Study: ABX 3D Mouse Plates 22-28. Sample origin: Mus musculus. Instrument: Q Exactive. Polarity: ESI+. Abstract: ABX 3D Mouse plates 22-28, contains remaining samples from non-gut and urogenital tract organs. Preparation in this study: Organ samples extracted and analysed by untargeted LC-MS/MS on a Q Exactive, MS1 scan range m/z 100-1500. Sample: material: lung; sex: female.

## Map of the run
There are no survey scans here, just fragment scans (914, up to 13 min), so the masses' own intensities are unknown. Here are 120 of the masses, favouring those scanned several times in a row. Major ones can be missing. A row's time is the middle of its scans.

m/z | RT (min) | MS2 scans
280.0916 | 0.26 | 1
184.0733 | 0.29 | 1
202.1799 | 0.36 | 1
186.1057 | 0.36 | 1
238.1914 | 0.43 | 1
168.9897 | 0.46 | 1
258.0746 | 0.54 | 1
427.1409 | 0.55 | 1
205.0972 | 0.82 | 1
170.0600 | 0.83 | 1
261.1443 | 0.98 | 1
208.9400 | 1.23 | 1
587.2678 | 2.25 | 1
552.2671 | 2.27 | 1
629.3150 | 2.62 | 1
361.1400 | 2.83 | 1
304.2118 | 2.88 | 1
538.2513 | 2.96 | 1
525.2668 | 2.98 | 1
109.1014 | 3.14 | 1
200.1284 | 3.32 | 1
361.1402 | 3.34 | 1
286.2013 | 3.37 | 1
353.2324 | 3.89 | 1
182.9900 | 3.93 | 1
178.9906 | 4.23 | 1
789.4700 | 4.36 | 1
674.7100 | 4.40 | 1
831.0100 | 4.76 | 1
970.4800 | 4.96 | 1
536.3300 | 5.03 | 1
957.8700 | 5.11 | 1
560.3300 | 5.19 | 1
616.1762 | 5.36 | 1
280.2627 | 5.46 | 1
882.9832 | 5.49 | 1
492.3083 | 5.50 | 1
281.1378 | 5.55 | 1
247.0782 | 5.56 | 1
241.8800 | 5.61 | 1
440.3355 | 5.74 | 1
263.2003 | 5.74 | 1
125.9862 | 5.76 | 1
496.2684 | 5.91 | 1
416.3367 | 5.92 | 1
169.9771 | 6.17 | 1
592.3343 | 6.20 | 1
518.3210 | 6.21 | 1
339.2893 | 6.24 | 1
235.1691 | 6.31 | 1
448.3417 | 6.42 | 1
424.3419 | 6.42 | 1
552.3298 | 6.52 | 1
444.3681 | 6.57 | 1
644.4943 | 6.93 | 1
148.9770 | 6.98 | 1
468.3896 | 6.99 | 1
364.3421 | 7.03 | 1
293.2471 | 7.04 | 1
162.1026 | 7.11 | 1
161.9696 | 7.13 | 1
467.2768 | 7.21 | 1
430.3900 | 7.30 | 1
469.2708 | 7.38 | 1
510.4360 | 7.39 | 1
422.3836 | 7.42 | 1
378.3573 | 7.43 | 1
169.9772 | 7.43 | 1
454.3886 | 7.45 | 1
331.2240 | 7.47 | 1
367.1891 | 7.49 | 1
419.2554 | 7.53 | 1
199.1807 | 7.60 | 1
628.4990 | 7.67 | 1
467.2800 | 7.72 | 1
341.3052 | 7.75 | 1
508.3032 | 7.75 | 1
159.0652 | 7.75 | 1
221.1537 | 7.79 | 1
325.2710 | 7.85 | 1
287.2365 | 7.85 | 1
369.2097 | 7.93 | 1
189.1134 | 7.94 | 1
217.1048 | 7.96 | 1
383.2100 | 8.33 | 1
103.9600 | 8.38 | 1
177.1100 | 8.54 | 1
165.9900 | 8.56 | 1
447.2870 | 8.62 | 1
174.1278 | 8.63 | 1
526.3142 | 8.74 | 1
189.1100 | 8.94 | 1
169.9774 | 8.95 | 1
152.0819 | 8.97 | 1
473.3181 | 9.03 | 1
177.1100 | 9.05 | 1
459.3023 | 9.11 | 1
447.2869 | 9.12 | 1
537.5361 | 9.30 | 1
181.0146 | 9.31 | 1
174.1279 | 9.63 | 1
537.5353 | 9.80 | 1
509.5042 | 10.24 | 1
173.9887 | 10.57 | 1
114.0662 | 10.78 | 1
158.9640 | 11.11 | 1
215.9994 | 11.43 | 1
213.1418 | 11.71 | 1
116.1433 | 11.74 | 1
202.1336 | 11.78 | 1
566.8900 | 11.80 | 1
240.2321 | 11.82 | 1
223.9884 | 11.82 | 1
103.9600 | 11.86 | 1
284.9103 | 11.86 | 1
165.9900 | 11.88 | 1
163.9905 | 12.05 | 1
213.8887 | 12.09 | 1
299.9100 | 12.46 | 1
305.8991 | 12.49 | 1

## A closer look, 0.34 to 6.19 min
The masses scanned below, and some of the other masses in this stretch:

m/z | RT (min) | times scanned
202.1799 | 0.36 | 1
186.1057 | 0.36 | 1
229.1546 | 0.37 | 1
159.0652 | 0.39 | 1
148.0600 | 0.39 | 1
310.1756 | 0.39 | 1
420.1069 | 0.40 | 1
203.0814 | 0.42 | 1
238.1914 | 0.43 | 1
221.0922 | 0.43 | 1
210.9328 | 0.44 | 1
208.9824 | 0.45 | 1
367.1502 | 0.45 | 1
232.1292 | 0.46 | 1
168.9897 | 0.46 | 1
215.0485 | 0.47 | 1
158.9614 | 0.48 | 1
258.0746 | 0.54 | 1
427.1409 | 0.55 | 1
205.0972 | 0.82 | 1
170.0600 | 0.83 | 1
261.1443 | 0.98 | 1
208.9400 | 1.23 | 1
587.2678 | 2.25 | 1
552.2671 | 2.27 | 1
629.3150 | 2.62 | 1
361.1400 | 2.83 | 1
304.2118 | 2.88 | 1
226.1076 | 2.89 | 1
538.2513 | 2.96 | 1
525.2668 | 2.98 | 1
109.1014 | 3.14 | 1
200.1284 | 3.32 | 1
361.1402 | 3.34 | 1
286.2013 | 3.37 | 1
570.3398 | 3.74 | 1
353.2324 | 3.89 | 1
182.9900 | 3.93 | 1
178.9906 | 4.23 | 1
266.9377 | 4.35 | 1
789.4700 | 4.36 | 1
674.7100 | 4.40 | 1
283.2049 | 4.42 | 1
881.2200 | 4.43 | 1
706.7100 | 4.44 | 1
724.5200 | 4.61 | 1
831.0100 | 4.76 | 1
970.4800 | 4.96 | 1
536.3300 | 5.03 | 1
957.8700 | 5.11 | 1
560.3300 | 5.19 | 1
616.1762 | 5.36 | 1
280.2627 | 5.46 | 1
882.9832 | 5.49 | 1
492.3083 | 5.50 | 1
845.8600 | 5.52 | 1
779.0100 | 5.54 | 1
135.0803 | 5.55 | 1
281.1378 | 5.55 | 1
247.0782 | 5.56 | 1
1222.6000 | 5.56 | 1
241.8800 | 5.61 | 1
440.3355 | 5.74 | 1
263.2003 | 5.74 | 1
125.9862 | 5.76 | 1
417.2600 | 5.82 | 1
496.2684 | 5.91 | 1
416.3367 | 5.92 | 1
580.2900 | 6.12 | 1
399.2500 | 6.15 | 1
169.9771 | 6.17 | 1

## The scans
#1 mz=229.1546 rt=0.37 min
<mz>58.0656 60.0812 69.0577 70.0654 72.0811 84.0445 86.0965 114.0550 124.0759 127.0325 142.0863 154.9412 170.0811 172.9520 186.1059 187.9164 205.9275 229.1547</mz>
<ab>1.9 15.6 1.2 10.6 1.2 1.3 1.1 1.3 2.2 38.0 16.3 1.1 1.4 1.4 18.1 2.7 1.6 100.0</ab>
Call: Ion formula C11H21N2O3+; adduct and structure open. This scan alone may not settle the call.

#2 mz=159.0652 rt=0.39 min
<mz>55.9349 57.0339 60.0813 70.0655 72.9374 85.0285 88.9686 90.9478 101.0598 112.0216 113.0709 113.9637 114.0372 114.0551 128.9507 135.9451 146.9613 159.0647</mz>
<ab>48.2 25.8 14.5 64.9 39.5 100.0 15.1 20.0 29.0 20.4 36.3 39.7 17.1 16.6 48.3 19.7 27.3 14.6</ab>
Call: By mass alone: 114.0551 C5H8NO2+, 113.0709 C5H9N2O+, 101.0598 C5H9O2+, 85.0285 C4H5O2+, 57.0339 C3H5O+. Possible markers: 85.0285 (the acylcarnitine marker).

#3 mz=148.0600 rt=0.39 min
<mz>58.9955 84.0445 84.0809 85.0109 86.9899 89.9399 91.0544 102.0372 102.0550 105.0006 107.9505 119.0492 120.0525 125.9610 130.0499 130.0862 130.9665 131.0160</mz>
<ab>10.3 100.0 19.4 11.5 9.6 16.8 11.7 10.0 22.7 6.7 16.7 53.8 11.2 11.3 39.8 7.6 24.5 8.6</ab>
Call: glutamic acid, NC(CCC(=O)O)C(=O)O; C5H9NO4, [M+H]+. No standard was run.

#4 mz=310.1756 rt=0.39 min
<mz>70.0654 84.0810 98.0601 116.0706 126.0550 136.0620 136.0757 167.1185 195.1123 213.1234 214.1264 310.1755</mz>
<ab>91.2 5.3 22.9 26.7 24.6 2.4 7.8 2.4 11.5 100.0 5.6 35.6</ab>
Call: Likely Pro-Pro-Pro, O=C(O)C1CCCN1C(=O)C1CCCN1C(=O)C1CCCN1 or a close isomer (C15H23N3O4, [M+H]+). Confidence 0.79. Likely class: Polypeptides.
Peaks: 70.0654: C4H8N+ | 84.0810: C5H10N+ | 98.0601: C5H8NO+ | 116.0706: C5H10NO2+ (C10H14N2O2 lost) | 126.0550: C6H8NO2+ (C9H16N2O2 lost) | 136.0757: C8H10NO+ (C7H14N2O3 lost) | 195.1123: C10H15N2O2+ (C5H9NO2 lost) | 213.1234: C10H17N2O3+ (C5H7NO lost) | 310.1755: C15H24N3O4+ (precursor)

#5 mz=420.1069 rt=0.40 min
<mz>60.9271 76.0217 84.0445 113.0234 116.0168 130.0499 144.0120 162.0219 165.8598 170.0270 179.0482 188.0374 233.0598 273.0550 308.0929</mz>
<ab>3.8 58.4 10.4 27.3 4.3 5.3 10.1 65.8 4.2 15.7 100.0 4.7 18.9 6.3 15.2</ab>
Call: Likely formula C15H21N3O9S ([M+H]+, ion C15H22N3O9S+). Confidence 0.90.
Peaks: 76.0217: C2H6NS+ | 84.0445: C4H6NO+ | 113.0234: C5H5O3+ | 116.0168: C4H6NOS+ | 130.0499: C5H8NO3+ | 144.0120: C5H6NO2S+ | 162.0219: C5H8NO3S+ | 170.0270: C7H8NO2S+ | 188.0374: C7H10NO3S+ | 233.0598: C8H13N2O4S+ (C7H9NO5 lost) | 273.0550: C10H13N2O5S+ (C5H9NO4 lost)

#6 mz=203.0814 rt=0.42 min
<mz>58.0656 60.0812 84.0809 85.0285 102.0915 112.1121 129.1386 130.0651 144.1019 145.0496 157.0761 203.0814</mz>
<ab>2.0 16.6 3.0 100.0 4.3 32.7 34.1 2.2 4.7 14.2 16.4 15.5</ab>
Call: Ion formula C11H11N2O2+; adduct and structure open. This scan alone may not settle the call. Confidence 0.97.
Ranked candidates for C11H10N2O2 [M+H]+: Imino-tryptophan, N=C(Cc1c[nH]c2ccccc12)C(=O)O, p=6% | 1,2,3,6-tetrahydropyrrolo[3,2-e]indole-2-carboxylic acid, O=C(O)C1Cc2c(ccc3[nH]ccc23)N1, p=5% | something else, p=89%
Peaks: 85.0285: C4H5O2+ (C7H6N2 lost) | 157.0761: C10H9N2+ (CH2O2 lost) | 203.0814: C11H11N2O2+ (precursor)

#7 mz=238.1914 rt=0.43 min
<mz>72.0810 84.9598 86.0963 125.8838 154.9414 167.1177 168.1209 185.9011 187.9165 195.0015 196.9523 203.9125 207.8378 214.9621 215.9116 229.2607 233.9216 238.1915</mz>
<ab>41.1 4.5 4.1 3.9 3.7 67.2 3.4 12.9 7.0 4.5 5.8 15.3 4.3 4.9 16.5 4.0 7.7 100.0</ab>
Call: By mass alone: 167.1177 C9H15N2O+, 86.0963 C5H12N+, 72.0810 C4H10N+.

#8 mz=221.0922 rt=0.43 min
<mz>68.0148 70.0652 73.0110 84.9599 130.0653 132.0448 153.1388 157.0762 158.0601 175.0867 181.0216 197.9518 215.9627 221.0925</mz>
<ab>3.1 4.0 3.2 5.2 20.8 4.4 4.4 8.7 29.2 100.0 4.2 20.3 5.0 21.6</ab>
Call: [M+H]+ of C11H12N2O3; best candidate, uncertain: Oxindolylalanine, NC(CC1C(=O)Nc2ccccc21)C(=O)O. Confidence 0.65.
Ranked candidates for C11H12N2O3 [M+H]+: Oxindolylalanine, NC(CC1C(=O)Nc2ccccc21)C(=O)O, p=65% | O=C(O)C1CC2c3ccccc3NOC2N1, p=6% | something else, p=29%
Peaks: 130.0653: C9H8N+ (C2H5NO3 lost) | 132.0448: C8H6NO+ (C3H7NO2 lost) | 157.0762: C10H9N2+ (CH2O2 + H2O lost) | 158.0601: C10H8NO+ (CH5NO2 lost) | 175.0867: C10H11N2O+ (CH2O2 lost) | 221.0925: C11H13N2O3+ (precursor)

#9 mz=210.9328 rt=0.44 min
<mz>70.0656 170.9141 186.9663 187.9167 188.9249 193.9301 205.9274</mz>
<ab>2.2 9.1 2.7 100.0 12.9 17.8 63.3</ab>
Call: Reads as inorganic or metal-containing ion. Confidence 0.80.

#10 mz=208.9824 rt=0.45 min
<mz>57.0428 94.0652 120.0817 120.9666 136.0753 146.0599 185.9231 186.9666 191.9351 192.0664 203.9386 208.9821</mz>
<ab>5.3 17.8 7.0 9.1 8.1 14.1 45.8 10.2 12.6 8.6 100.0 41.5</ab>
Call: Reads as inorganic or metal-containing ion. Confidence 0.80.

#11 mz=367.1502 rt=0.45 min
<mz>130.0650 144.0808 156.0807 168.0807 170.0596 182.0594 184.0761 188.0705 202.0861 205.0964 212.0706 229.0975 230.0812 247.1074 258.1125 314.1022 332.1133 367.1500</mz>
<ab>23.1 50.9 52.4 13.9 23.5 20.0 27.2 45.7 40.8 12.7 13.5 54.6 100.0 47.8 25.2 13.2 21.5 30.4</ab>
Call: Likely 1-beta-D-Glucopyranosyl-L-tryptophan, NC(Cc1cn(C2OC(CO)C(O)C(O)C2O)c2ccccc12)C(=O)O or a close isomer (C17H22N2O7, [M+H]+). Confidence 0.75.
Peaks: 130.0650: C9H8N+ | 144.0808: C10H10N+ | 156.0807: C11H10N+ | 168.0807: C12H10N+ (C5H13NO7 lost) | 170.0596: C11H8NO+ (C6H15NO6 lost) | 182.0594: C12H8NO+ | 184.0761: C12H10NO+ (C5H13NO6 lost) | 188.0705: C11H10NO2+ (C6H13NO5 lost) | 202.0861: C12H12NO2+ (C5H11NO5 lost) | 205.0964: C11H13N2O2+ (C6H10O5 lost) | 229.0975: C13H13N2O2+ (C4H10O5 lost) | 230.0812: C13H12NO3+ (C4H11NO4 lost) | 247.1074: C13H15N2O3+ (C4H8O4 lost) | 258.1125: C15H16NO3+ (C2H7NO4 lost) | 314.1022: C17H16NO5+ (2 H2O + NH3 lost) | 332.1133: C17H18NO6+ (H2O + NH3 lost) | 367.1500: C17H23N2O7+ (precursor)

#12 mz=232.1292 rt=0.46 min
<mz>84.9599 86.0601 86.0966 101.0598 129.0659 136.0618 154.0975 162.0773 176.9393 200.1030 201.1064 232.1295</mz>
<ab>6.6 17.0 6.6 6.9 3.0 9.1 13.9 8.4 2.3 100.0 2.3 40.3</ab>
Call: Likely formula C9H17N3O4 ([M+H]+, ion C9H18N3O4+). This scan alone may not settle the call. Confidence 0.76.
Peaks: 86.0601: C4H8NO+ (C5H10N2O3 lost) | 86.0966: C5H12N+ (C4H6N2O4 lost) | 101.0598: C5H9O2+ (C4H9N3O2 lost) | 154.0975: C7H12N3O+ (C2H6O3 lost) | 200.1030: C8H14N3O3+ (CH4O lost) | 232.1295: C9H18N3O4+ (precursor)

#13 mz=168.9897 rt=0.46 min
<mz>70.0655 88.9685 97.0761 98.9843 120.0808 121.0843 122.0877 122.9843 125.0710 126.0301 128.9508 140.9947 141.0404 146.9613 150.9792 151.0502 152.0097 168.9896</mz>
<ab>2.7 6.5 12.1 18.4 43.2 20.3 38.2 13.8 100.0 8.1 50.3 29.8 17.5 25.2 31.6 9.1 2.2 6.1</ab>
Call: Mass differences fit H2O to 150.9792, CO to 140.9947, CH2O2 to 122.9843.

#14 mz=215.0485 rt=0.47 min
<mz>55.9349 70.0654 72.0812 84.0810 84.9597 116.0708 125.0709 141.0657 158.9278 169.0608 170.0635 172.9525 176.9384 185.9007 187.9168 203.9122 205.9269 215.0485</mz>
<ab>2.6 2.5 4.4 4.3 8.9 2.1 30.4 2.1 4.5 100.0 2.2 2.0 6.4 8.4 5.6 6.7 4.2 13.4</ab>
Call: Likely formula C8H10N2O3S ([M+H]+, ion C8H11N2O3S+). This scan alone may not settle the call. Confidence 0.73.
Peaks: 84.0810: C5H10N+ (C3HNO3S lost) | 125.0709: C6H9N2O+ (C2H2O2S lost) | 169.0608: C7H9N2O3+ (CH2S lost) | 215.0485: C8H11N2O3S+ (precursor)

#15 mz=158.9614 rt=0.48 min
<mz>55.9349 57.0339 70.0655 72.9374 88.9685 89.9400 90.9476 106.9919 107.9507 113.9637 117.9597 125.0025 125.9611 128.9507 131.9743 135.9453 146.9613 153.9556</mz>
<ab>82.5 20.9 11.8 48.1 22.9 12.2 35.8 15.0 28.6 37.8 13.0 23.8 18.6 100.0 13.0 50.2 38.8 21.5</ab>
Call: Reads as salt cluster ion. Confidence 0.80.

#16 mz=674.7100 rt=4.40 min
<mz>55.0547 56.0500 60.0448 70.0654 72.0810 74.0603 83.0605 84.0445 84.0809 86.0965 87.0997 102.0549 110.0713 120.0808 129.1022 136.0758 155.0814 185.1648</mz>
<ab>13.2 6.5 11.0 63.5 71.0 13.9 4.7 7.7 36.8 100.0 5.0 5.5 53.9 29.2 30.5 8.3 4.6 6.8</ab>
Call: By mass alone: 136.0758 C8H10NO+, 129.1022 C6H13N2O+, 120.0808 C8H10N+, 110.0713 C5H8N3+, 102.0549 C4H8NO2+, 86.0965 C5H12N+, 84.0809 C5H10N+, 84.0445 C4H6NO+, 74.0603 C3H8NO+, 72.0810 C4H10N+, 70.0654 C4H8N+, 60.0448 C2H6NO+, 56.0500 C3H6N+, 55.0547 C4H7+. Possible markers: 120.0808 (phenylalanine immonium), 110.0713 (histidine immonium), 86.0965 (leucine or isoleucine immonium).

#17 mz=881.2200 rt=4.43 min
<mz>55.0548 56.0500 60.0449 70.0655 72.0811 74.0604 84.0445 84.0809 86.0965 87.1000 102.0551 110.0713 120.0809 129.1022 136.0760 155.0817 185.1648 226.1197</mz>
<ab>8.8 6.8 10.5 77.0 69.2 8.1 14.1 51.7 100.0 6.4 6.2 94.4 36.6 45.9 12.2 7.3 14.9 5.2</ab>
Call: By mass alone: 155.0817 C7H11N2O2+, 136.0760 C8H10NO+, 129.1022 C6H13N2O+, 120.0809 C8H10N+, 110.0713 C5H8N3+, 102.0551 C4H8NO2+, 86.0965 C5H12N+, 84.0809 C5H10N+, 84.0445 C4H6NO+, 74.0604 C3H8NO+, 72.0811 C4H10N+, 70.0655 C4H8N+, 60.0449 C2H6NO+, 56.0500 C3H6N+, 55.0548 C4H7+. Possible markers: 120.0809 (phenylalanine immonium), 110.0713 (histidine immonium), 86.0965 (leucine or isoleucine immonium).

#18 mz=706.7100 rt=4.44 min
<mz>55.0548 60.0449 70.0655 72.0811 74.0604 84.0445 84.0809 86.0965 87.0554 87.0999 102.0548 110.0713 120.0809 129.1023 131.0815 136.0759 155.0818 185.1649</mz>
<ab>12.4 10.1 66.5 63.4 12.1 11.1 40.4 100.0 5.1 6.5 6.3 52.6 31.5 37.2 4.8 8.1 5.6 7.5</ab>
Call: By mass alone: 155.0818 C7H11N2O2+, 136.0759 C8H10NO+, 129.1023 C6H13N2O+, 120.0809 C8H10N+, 110.0713 C5H8N3+, 102.0548 C4H8NO2+, 87.0554 C3H7N2O+, 86.0965 C5H12N+, 84.0809 C5H10N+, 84.0445 C4H6NO+, 74.0604 C3H8NO+, 72.0811 C4H10N+, 70.0655 C4H8N+, 60.0449 C2H6NO+, 55.0548 C4H7+. Possible markers: 120.0809 (phenylalanine immonium), 110.0713 (histidine immonium), 86.0965 (leucine or isoleucine immonium).

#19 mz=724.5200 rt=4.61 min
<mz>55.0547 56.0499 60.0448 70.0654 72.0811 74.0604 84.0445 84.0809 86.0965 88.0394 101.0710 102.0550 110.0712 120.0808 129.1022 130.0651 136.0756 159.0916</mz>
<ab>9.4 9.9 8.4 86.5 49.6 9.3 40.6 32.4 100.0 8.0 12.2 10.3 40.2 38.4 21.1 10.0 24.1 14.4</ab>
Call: By mass alone: 159.0916 C10H11N2+, 136.0756 C8H10NO+, 130.0651 C9H8N+, 129.1022 C6H13N2O+, 120.0808 C8H10N+, 110.0712 C5H8N3+, 102.0550 C4H8NO2+, 101.0710 C4H9N2O+, 88.0394 C3H6NO2+, 86.0965 C5H12N+, 84.0809 C5H10N+, 84.0445 C4H6NO+, 74.0604 C3H8NO+, 72.0811 C4H10N+, 70.0654 C4H8N+, 60.0448 C2H6NO+, 56.0499 C3H6N+, 55.0547 C4H7+. Possible markers: 136.0756 (tyrosine immonium), 120.0808 (phenylalanine immonium), 110.0712 (histidine immonium).

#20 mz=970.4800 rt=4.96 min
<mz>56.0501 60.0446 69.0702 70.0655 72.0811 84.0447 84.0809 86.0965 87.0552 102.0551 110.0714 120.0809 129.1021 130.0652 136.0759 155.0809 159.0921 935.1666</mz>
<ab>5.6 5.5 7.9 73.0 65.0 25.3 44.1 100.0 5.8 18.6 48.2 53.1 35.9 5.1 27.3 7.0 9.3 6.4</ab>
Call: By mass alone: 159.0921 C10H11N2+, 136.0759 C8H10NO+, 130.0652 C9H8N+, 129.1021 C6H13N2O+, 120.0809 C8H10N+, 110.0714 C5H8N3+, 102.0551 C4H8NO2+, 87.0552 C3H7N2O+, 86.0965 C5H12N+, 84.0809 C5H10N+, 84.0447 C4H6NO+, 72.0811 C4H10N+, 70.0655 C4H8N+, 69.0702 C5H9+, 60.0446 C2H6NO+, 56.0501 C3H6N+. Possible markers: 136.0759 (tyrosine immonium), 120.0809 (phenylalanine immonium), 110.0714 (histidine immonium).

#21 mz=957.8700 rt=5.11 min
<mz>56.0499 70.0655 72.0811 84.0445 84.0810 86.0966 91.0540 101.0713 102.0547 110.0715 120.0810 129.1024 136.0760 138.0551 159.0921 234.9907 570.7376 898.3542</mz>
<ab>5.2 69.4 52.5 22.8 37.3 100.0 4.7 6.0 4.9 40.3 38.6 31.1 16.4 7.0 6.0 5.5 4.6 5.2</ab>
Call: By mass alone: 159.0921 C10H11N2+, 138.0551 C7H8NO2+, 136.0760 C8H10NO+, 129.1024 C6H13N2O+, 120.0810 C8H10N+, 110.0715 C5H8N3+, 101.0713 C4H9N2O+, 86.0966 C5H12N+, 84.0810 C5H10N+, 84.0445 C4H6NO+, 72.0811 C4H10N+, 70.0655 C4H8N+, 56.0499 C3H6N+. Possible markers: 136.0760 (tyrosine immonium), 120.0810 (phenylalanine immonium), 110.0715 (histidine immonium).

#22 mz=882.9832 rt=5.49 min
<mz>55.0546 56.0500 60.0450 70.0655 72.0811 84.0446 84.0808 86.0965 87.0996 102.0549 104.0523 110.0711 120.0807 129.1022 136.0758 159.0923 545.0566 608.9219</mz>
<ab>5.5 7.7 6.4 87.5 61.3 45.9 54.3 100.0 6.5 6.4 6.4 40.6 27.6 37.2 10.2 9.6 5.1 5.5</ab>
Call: By mass alone: 159.0923 C10H11N2+, 136.0758 C8H10NO+, 129.1022 C6H13N2O+, 120.0807 C8H10N+, 110.0711 C5H8N3+, 102.0549 C4H8NO2+, 86.0965 C5H12N+, 84.0808 C5H10N+, 84.0446 C4H6NO+, 72.0811 C4H10N+, 70.0655 C4H8N+, 60.0450 C2H6NO+, 56.0500 C3H6N+, 55.0546 C4H7+. Possible markers: 120.0807 (phenylalanine immonium), 110.0711 (histidine immonium), 86.0965 (leucine or isoleucine immonium).

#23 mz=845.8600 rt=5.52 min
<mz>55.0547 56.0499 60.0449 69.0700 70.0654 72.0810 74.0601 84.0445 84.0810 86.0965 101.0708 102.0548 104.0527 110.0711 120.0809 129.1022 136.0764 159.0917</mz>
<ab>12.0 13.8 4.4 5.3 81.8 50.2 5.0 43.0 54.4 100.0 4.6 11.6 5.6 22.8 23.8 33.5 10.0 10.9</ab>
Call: By mass alone: 159.0917 C10H11N2+, 129.1022 C6H13N2O+, 120.0809 C8H10N+, 110.0711 C5H8N3+, 102.0548 C4H8NO2+, 86.0965 C5H12N+, 84.0810 C5H10N+, 84.0445 C4H6NO+, 74.0601 C3H8NO+, 72.0810 C4H10N+, 70.0654 C4H8N+, 69.0700 C5H9+, 56.0499 C3H6N+, 55.0547 C4H7+. Possible markers: 120.0809 (phenylalanine immonium), 110.0711 (histidine immonium), 86.0965 (leucine or isoleucine immonium).

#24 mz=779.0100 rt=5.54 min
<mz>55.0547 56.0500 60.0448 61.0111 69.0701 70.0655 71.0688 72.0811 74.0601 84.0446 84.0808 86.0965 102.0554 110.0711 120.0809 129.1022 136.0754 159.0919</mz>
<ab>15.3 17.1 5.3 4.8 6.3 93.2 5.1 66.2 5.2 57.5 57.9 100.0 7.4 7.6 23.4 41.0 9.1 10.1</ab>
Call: By mass alone: 159.0919 C10H11N2+, 136.0754 C8H10NO+, 129.1022 C6H13N2O+, 120.0809 C8H10N+, 110.0711 C5H8N3+, 102.0554 C4H8NO2+, 86.0965 C5H12N+, 84.0808 C5H10N+, 84.0446 C4H6NO+, 74.0601 C3H8NO+, 72.0811 C4H10N+, 70.0655 C4H8N+, 69.0701 C5H9+, 60.0448 C2H6NO+, 56.0500 C3H6N+, 55.0547 C4H7+. Possible markers: 120.0809 (phenylalanine immonium), 86.0965 (leucine or isoleucine immonium), 84.0808 (lysine or pipecolate immonium).

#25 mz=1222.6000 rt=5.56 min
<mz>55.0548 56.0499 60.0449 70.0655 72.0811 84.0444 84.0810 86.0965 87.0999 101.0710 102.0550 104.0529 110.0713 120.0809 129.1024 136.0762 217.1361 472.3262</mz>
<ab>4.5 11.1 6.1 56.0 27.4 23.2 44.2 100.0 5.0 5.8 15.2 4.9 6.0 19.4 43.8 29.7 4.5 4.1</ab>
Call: By mass alone: 136.0762 C8H10NO+, 129.1024 C6H13N2O+, 120.0809 C8H10N+, 110.0713 C5H8N3+, 102.0550 C4H8NO2+, 101.0710 C4H9N2O+, 86.0965 C5H12N+, 84.0810 C5H10N+, 84.0444 C4H6NO+, 72.0811 C4H10N+, 70.0655 C4H8N+, 60.0449 C2H6NO+, 56.0499 C3H6N+. Possible markers: 136.0762 (tyrosine immonium), 120.0809 (phenylalanine immonium), 86.0965 (leucine or isoleucine immonium).

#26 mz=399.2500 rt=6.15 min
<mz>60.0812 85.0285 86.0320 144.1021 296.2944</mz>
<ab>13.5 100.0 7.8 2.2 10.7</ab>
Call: Ion formula C23H36NaO4+; adduct and structure open. This ion alone may not settle the call. Confidence 0.96.
Peaks: 85.0285: C4H5O2+

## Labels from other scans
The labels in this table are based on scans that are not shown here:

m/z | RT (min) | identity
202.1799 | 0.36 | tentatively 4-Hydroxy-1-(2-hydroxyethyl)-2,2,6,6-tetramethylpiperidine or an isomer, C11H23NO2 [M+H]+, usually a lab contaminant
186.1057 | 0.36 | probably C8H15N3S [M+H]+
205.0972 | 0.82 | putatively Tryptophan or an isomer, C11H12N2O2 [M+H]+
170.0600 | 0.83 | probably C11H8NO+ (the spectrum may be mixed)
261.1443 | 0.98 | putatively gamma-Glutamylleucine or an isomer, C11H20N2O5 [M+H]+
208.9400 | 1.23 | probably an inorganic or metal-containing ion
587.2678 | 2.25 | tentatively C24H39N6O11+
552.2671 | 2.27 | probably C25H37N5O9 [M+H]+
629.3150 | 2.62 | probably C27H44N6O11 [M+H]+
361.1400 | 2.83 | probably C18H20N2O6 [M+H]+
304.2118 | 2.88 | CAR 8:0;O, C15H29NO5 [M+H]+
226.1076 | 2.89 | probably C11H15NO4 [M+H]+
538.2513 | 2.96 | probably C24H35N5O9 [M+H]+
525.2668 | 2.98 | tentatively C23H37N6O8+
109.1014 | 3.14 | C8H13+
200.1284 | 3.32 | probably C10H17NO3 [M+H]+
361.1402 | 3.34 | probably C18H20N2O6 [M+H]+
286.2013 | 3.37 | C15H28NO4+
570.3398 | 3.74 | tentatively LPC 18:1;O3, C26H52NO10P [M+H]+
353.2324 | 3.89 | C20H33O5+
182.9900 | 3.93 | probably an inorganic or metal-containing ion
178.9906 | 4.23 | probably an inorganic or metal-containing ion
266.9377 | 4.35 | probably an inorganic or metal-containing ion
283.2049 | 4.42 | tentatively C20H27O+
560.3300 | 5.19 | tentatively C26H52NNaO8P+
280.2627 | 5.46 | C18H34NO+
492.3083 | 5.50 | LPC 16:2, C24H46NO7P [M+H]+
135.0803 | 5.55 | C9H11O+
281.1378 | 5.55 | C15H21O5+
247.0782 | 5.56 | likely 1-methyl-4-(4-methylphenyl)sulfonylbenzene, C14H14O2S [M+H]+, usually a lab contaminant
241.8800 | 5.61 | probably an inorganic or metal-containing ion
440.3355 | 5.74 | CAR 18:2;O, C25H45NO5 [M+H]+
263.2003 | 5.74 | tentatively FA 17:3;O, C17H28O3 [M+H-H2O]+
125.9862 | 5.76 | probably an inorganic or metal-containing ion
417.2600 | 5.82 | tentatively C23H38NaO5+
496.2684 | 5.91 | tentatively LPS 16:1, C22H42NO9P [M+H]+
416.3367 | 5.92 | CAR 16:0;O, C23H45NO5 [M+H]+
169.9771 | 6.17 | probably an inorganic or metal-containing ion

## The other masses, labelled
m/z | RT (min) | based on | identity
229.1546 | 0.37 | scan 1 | probably C11H21N2O3+
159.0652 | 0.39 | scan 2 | unlabelled
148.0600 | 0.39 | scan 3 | likely glutamic acid, C5H9NO4 [M+H]+
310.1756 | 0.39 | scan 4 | likely Pro-Pro-Pro or an isomer, C15H23N3O4 [M+H]+
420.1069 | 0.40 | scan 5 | probably C15H21N3O9S [M+H]+
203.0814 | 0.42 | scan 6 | probably C11H11N2O2+
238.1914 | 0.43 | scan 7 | unlabelled
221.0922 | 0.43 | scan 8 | tentatively Oxindolylalanine, C11H12N2O3 [M+H]+
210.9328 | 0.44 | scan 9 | probably an inorganic or metal-containing ion
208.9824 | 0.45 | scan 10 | probably an inorganic or metal-containing ion
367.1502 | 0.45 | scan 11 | likely 1-beta-D-Glucopyranosyl-L-tryptophan or an isomer, C17H22N2O7 [M+H]+
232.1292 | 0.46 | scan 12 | probably C9H17N3O4 [M+H]+
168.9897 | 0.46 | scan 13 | unlabelled
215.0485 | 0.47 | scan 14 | probably C8H10N2O3S [M+H]+
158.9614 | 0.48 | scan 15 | probably a salt cluster ion
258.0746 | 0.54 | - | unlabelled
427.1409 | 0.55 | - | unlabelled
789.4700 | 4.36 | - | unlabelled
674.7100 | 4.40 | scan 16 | unlabelled
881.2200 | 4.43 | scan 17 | unlabelled
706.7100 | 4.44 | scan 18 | unlabelled
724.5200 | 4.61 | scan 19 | unlabelled
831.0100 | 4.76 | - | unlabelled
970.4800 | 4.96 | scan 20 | unlabelled
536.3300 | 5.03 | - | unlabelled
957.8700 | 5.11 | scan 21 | unlabelled
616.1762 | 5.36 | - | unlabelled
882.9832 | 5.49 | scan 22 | unlabelled
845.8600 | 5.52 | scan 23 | unlabelled
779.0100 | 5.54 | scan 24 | unlabelled
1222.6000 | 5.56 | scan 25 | unlabelled
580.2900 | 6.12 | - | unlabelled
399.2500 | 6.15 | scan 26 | probably C23H36NaO4+